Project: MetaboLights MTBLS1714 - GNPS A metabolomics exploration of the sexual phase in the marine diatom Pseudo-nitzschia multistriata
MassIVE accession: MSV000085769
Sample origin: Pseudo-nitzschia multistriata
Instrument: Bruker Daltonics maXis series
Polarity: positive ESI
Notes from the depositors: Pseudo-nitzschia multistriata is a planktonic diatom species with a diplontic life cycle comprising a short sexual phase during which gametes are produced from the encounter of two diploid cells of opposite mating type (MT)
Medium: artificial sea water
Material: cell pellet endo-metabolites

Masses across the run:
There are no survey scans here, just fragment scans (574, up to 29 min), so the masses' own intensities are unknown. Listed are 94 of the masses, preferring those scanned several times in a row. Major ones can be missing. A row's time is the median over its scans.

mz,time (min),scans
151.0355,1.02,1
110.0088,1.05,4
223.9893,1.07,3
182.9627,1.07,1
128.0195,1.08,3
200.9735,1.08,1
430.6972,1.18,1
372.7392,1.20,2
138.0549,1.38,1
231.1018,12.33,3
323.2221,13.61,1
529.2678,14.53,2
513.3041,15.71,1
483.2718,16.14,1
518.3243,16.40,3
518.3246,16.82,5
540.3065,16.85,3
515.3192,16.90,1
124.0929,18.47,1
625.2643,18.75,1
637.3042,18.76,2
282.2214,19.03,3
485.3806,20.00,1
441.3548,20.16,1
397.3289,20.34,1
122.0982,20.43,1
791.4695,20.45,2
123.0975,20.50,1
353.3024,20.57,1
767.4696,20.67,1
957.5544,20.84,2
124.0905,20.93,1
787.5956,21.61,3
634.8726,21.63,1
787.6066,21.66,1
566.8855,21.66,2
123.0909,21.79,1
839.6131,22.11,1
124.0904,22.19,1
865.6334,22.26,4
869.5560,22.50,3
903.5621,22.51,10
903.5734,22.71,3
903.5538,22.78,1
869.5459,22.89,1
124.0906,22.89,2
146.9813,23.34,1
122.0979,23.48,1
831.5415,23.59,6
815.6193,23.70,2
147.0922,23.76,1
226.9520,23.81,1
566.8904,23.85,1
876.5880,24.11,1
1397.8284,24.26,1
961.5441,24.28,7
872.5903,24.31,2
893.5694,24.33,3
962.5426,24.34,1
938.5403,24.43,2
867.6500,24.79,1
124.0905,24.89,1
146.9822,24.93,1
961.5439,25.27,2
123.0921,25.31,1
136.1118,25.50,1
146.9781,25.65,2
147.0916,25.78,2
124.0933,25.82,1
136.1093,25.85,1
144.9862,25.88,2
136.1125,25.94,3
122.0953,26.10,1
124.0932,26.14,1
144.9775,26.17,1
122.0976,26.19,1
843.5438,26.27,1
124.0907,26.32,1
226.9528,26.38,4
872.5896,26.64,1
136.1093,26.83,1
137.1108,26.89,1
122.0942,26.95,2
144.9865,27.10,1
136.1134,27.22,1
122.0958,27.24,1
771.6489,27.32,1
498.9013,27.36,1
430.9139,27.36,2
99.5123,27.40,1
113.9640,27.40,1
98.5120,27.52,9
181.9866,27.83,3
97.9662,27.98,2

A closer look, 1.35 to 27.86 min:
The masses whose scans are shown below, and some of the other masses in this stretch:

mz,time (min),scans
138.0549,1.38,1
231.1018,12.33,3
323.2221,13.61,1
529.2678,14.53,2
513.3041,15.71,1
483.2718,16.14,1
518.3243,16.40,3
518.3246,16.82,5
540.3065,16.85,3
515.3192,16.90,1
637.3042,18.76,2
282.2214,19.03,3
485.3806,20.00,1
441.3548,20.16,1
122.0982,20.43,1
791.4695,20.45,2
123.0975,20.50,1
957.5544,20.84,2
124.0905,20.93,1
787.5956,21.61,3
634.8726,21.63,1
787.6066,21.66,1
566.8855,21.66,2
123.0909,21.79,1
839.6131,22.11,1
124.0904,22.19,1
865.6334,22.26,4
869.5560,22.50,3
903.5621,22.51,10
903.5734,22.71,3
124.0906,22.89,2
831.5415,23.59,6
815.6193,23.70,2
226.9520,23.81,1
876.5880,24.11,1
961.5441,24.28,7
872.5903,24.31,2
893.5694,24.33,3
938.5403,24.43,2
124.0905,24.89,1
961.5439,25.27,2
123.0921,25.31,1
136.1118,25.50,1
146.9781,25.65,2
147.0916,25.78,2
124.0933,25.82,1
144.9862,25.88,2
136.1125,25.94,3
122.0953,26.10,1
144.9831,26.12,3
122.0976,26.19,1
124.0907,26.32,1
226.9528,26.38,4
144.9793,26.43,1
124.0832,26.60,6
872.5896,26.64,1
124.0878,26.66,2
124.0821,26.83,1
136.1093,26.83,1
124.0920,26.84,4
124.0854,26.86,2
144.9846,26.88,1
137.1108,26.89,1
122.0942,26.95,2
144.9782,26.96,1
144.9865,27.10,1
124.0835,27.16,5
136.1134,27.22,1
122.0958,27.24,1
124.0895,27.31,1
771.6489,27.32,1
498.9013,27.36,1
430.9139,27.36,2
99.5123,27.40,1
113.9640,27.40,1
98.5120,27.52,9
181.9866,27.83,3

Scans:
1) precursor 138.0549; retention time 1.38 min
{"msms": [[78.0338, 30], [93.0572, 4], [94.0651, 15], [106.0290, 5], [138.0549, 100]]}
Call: Composition C7H8NO2+; not identified further. Likely class: Pyridines and derivatives.
Peak assignments:
  m/z 138.0549 C7H8NO2+ precursor
  m/z 106.0290 C6H4NO+ loss of CH4O
  m/z 94.0651 C6H8N+ loss of CO2
  m/z 93.0572 C6H7N+•
  m/z 78.0338 C5H4N+ loss of C2H4O2

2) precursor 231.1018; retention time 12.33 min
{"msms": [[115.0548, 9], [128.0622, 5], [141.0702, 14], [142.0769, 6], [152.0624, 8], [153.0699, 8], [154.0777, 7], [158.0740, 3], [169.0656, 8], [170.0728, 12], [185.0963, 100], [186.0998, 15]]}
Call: Likely formula C14H14O3 ([M+H]+, ion C14H15O3+).
Peak assignments:
  m/z 185.0963 C13H13O+ loss of CH2O2
  m/z 170.0728 C12H10O+•
  m/z 169.0656 C12H9O+ loss of C2H6O2
  m/z 153.0699 C12H9+ loss of C2H6O3
  m/z 141.0702 C11H9+ loss of C3H6O3
  m/z 115.0548 C9H7+

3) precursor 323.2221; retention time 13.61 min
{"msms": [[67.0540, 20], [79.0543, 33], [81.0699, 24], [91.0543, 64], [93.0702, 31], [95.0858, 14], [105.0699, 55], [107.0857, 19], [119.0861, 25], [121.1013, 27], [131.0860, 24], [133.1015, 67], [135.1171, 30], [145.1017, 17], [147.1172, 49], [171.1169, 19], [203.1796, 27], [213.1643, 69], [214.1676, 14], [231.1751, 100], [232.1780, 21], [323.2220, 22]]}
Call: Composition C19H31O4+; not identified further.
Peak assignments:
  m/z 323.2220 C19H31O4+ precursor
  m/z 231.1751 C16H23O+ loss of C3H8O3
  m/z 213.1643 C16H21+
  m/z 203.1796 C15H23+
  m/z 171.1169 C13H15+
  m/z 147.1172 C11H15+
  m/z 145.1017 C11H13+
  m/z 135.1171 C10H15+
  m/z 133.1015 C10H13+
  m/z 131.0860 C10H11+
  m/z 121.1013 C9H13+
  m/z 119.0861 C9H11+
  m/z 107.0857 C8H11+
  m/z 105.0699 C8H9+
  m/z 95.0858 C7H11+
  m/z 93.0702 C7H9+
  m/z 91.0543 C7H7+
  m/z 81.0699 C6H9+
  m/z 79.0543 C6H7+
  m/z 67.0540 C5H7+

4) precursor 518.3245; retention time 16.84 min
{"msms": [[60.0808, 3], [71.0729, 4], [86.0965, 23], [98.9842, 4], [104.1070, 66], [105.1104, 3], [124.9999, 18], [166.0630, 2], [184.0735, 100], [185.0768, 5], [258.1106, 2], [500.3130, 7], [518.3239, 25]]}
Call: [M+H]+ of LPC 18:3, C26H48NO7P (rule-based lipid annotation).
Peak assignments:
  m/z 518.3239 C26H49NO7P+ precursor
  m/z 500.3130 C26H47NO6P+ loss of H2O
  m/z 184.0735 C5H15NO4P+
  m/z 124.9999 C2H6O4P+
  m/z 104.1070 C5H14NO+
  m/z 98.9842 H4O4P+
  m/z 86.0965 C5H12N+

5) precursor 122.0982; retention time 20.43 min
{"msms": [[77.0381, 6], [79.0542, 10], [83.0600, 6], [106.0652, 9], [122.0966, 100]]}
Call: Likely formula C8H11N ([M+H]+, ion C8H12N+).
Structure candidates for C8H11N [M+H]+, most likely first:
  7% 2,3-Xylidine, Cc1cccc(N)c1C
  7% 2,5-Xylidine, Cc1ccc(C)c(N)c1
  4% 2,6-Xylidine, Cc1cccc(C)c1N
  4% 2,4-Dimethylaniline, Cc1ccc(N)c(C)c1
  4% N,N-Dimethylaniline, CN(C)c1ccccc1
  74% other
Peak assignments:
  m/z 122.0966 C8H12N+ precursor
  m/z 106.0652 C7H8N+ loss of CH4
  m/z 79.0542 C6H7+ loss of C2H5N
  m/z 77.0381 C6H5+ loss of C2H7N

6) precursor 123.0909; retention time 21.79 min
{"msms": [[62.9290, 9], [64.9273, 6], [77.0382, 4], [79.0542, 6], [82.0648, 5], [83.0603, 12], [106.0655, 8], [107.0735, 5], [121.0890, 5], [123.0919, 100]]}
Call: Composition C7H11N2+; not identified further.
Peak assignments:
  m/z 107.0735 C7H9N+•
  m/z 106.0655 C7H8N+ loss of NH3
  m/z 83.0603 C4H7N2+ loss of C3H4
  m/z 82.0648 C5H8N+ loss of C2H3N
  m/z 79.0542 C6H7+ loss of CH4N2
  m/z 77.0382 C6H5+ loss of CH6N2

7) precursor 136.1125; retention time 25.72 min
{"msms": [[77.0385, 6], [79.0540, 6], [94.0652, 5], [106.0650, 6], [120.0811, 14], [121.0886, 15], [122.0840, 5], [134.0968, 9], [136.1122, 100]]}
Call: Composition C9H14N+; not identified further.
Peak assignments:
  m/z 136.1122 C9H14N+ precursor
  m/z 121.0886 C8H11N+•
  m/z 120.0811 C8H10N+ loss of CH4
  m/z 106.0650 C7H8N+ loss of C2H6
  m/z 94.0652 C6H8N+ loss of C3H6
  m/z 79.0540 C6H7+ loss of C3H7N
  m/z 77.0385 C6H5+ loss of C3H9N

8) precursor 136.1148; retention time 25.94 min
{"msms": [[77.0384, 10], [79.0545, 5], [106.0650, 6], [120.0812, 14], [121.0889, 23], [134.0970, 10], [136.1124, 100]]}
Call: Composition C9H14N+; not identified further.
Peak assignments:
  m/z 136.1124 C9H14N+ precursor
  m/z 121.0889 C8H11N+•
  m/z 120.0812 C8H10N+ loss of CH4
  m/z 106.0650 C7H8N+ loss of C2H6
  m/z 79.0545 C6H7+ loss of C3H7N
  m/z 77.0384 C6H5+ loss of C3H9N

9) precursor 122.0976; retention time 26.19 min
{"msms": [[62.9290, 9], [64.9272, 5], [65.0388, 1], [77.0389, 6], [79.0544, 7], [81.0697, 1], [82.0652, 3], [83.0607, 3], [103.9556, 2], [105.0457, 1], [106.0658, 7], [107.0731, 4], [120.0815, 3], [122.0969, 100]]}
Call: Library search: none. No confident formula. Mass differences fit C2H7N to 77.0389. By mass alone: 120.0815 C8H10N+, 106.0658 C7H8N+, 82.0652 C5H8N+, 81.0697 C6H9+, 79.0544 C6H7+, 77.0389 C6H5+, 65.0388 C5H5+. Commonly read as 120.0815 (phenylalanine immonium), though other structures fit.

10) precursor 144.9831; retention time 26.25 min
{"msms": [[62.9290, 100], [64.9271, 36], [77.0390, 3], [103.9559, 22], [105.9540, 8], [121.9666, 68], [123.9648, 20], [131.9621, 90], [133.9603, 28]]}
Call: Likely inorganic or metal-containing ion.

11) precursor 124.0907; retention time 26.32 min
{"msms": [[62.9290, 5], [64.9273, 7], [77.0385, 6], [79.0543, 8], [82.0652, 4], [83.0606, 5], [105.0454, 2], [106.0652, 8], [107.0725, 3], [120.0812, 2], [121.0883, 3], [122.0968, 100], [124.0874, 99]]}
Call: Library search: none. No confident formula.

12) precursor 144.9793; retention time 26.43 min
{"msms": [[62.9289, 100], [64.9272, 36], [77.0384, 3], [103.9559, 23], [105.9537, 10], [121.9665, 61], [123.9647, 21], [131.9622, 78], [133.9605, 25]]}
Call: Likely inorganic or metal-containing ion.

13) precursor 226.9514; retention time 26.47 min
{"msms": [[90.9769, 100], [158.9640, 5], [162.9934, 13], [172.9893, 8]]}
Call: Likely salt cluster ion.

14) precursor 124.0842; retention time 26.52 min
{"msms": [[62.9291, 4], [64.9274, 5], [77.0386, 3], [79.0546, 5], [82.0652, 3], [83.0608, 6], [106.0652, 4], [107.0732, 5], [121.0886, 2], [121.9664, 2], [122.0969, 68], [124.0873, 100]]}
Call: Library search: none. No confident formula.

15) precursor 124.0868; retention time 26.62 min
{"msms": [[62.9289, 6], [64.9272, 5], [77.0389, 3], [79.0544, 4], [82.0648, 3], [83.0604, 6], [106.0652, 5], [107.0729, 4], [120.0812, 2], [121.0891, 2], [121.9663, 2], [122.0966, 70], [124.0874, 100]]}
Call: Ion formula probably C6H10N3+.

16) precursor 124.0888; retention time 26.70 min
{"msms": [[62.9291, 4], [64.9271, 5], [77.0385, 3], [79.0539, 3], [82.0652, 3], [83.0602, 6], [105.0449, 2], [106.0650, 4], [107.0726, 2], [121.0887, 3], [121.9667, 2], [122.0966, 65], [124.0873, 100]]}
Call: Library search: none. No confident formula. By mass alone: 82.0652 C5H8N+.

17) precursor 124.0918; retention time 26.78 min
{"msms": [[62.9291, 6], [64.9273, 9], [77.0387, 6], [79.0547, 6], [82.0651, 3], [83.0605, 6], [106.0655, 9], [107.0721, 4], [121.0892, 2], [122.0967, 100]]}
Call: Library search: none. No confident formula.

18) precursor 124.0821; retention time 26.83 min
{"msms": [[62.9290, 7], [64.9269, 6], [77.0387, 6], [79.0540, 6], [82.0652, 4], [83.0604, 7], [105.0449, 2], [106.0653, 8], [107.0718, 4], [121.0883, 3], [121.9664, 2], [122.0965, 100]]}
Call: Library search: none. No confident formula.

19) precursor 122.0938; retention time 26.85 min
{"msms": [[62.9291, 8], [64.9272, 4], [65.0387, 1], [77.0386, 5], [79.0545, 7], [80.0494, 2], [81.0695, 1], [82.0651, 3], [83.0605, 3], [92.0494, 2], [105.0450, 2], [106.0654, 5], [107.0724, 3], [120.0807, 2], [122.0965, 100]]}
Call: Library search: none. No confident formula.

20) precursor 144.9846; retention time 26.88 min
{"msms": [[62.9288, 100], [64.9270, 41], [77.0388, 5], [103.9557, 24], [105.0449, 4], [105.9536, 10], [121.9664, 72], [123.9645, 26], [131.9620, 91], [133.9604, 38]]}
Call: Likely inorganic or metal-containing ion.

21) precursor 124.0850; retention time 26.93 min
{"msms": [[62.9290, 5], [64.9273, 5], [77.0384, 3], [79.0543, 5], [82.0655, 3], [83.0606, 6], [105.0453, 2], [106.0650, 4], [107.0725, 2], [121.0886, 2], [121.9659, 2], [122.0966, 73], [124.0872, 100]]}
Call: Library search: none. No confident formula.

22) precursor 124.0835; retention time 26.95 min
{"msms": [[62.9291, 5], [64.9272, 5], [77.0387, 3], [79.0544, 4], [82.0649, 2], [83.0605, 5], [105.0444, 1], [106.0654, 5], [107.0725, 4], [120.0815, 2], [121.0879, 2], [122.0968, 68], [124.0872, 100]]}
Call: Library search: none. No confident formula.

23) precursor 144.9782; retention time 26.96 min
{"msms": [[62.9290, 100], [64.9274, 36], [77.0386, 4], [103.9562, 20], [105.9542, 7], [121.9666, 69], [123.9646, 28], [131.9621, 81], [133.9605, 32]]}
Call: Likely inorganic or metal-containing ion.

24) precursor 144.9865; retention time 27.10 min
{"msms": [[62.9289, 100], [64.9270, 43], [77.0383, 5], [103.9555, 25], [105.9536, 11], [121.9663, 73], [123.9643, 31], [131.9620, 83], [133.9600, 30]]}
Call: Likely inorganic or metal-containing ion.

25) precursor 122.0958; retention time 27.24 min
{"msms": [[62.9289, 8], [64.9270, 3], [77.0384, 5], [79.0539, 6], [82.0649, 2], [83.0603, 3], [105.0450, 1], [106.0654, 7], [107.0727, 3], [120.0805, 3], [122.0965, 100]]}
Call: Likely formula C8H11N ([M+H]+, ion C8H12N+).
Structure candidates for C8H11N [M+H]+, most likely first:
  21% 2,4,6-Trimethylpyridine, Cc1cc(C)nc(C)c1
  3% 2,3,6-trimethylpyridine, Cc1ccc(C)c(C)n1
  76% other
Peak assignments:
  m/z 122.0965 C8H12N+ precursor
  m/z 107.0727 C7H9N+•
  m/z 106.0654 C7H8N+ loss of CH4
  m/z 82.0649 C5H8N+ loss of C3H4
  m/z 79.0539 C6H7+ loss of C2H5N
  m/z 77.0384 C6H5+ loss of C2H7N

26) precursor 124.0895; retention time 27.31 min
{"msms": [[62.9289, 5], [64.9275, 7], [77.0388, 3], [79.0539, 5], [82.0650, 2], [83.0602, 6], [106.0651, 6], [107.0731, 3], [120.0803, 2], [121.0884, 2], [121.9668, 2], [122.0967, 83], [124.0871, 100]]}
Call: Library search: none. No confident formula. By mass alone: 79.0539 C6H7+.

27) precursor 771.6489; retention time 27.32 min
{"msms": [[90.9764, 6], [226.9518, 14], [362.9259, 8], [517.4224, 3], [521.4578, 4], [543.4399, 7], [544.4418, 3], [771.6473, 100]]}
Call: Ion formula probably C49H87O6+.

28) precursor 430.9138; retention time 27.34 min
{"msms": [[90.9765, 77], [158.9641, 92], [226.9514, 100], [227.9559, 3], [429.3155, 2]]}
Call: Likely salt cluster ion.

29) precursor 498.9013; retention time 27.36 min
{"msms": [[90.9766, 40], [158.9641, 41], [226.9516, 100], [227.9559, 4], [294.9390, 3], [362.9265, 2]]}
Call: Likely salt cluster ion.

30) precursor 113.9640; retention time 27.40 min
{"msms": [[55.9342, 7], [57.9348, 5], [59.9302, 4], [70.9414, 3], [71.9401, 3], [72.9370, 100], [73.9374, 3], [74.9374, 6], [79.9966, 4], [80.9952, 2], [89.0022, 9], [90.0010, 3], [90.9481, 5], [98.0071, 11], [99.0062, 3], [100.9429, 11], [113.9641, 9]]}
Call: Likely inorganic or metal-containing ion.

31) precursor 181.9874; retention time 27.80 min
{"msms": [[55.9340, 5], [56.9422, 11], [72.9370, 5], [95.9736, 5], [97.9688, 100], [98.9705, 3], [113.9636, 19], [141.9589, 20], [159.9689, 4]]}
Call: Likely inorganic or metal-containing ion.

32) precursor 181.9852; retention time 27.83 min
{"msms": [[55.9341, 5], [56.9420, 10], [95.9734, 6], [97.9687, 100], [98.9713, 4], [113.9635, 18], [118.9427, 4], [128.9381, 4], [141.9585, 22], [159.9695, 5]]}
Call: Likely inorganic or metal-containing ion.

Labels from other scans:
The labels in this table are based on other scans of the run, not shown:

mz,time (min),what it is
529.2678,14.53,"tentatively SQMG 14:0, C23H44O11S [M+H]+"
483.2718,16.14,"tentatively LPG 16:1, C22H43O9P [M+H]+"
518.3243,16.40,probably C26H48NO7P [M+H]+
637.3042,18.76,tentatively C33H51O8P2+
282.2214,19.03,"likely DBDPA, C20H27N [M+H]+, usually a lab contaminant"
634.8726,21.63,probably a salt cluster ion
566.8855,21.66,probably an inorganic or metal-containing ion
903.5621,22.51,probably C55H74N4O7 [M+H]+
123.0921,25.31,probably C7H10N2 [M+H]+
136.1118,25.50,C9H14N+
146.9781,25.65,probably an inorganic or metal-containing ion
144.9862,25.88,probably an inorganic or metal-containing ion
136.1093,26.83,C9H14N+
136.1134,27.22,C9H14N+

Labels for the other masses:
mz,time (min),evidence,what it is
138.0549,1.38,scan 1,C7H8NO2+
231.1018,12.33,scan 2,probably C14H14O3 [M+H]+
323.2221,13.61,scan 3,C19H31O4+
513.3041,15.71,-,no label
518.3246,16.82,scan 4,"LPC 18:3, C26H48NO7P [M+H]+"
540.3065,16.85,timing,probably [M+Na]+ of the molecule that gives 518.3246 (LPC 18:3)
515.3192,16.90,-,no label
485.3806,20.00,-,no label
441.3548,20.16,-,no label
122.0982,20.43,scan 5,probably C8H11N [M+H]+
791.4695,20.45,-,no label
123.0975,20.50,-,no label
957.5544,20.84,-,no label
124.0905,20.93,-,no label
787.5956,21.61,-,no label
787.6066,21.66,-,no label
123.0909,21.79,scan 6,C7H11N2+
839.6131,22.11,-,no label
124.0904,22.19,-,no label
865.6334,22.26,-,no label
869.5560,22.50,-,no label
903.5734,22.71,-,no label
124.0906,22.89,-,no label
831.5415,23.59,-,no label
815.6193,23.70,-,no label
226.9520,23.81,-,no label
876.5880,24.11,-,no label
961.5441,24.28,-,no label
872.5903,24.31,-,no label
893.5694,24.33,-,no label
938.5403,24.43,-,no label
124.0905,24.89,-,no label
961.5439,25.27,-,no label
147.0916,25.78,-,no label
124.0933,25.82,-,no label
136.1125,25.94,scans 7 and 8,C9H14N+
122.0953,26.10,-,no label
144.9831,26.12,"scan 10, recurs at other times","probably an inorganic or metal-containing ion (perhaps background, or a peak's tail)"
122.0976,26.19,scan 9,no label
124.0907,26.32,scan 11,no label
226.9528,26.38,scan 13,probably a salt cluster ion
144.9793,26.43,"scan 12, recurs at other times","probably an inorganic or metal-containing ion (perhaps background, or a peak's tail)"
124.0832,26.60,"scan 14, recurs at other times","no label (perhaps background, or a peak's tail)"
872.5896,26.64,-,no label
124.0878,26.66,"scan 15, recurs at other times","tentatively C6H10N3+ (perhaps background, or a peak's tail)"
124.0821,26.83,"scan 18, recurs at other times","no label (perhaps background, or a peak's tail)"
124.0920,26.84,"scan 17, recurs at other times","no label (perhaps background, or a peak's tail)"
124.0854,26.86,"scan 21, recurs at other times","no label (perhaps background, or a peak's tail)"
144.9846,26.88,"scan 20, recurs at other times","probably an inorganic or metal-containing ion (perhaps background, or a peak's tail)"
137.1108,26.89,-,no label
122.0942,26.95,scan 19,no label
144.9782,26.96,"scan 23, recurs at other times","probably an inorganic or metal-containing ion (perhaps background, or a peak's tail)"
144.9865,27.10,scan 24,probably an inorganic or metal-containing ion
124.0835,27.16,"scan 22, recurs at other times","no label (perhaps background, or a peak's tail)"
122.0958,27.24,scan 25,probably C8H11N [M+H]+
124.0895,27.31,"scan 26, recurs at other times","no label (perhaps background, or a peak's tail)"
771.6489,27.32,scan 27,tentatively C49H87O6+
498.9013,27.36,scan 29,probably a salt cluster ion
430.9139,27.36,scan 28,probably a salt cluster ion
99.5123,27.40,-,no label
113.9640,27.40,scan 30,probably an inorganic or metal-containing ion
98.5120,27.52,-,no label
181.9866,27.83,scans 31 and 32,probably an inorganic or metal-containing ion

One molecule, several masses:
- At 16.82 min, 2 masses probably come from one molecule, LPC 18:3 (C26H48NO7P): 518.3246 [M+H]+ and 540.3065 [M+Na]+.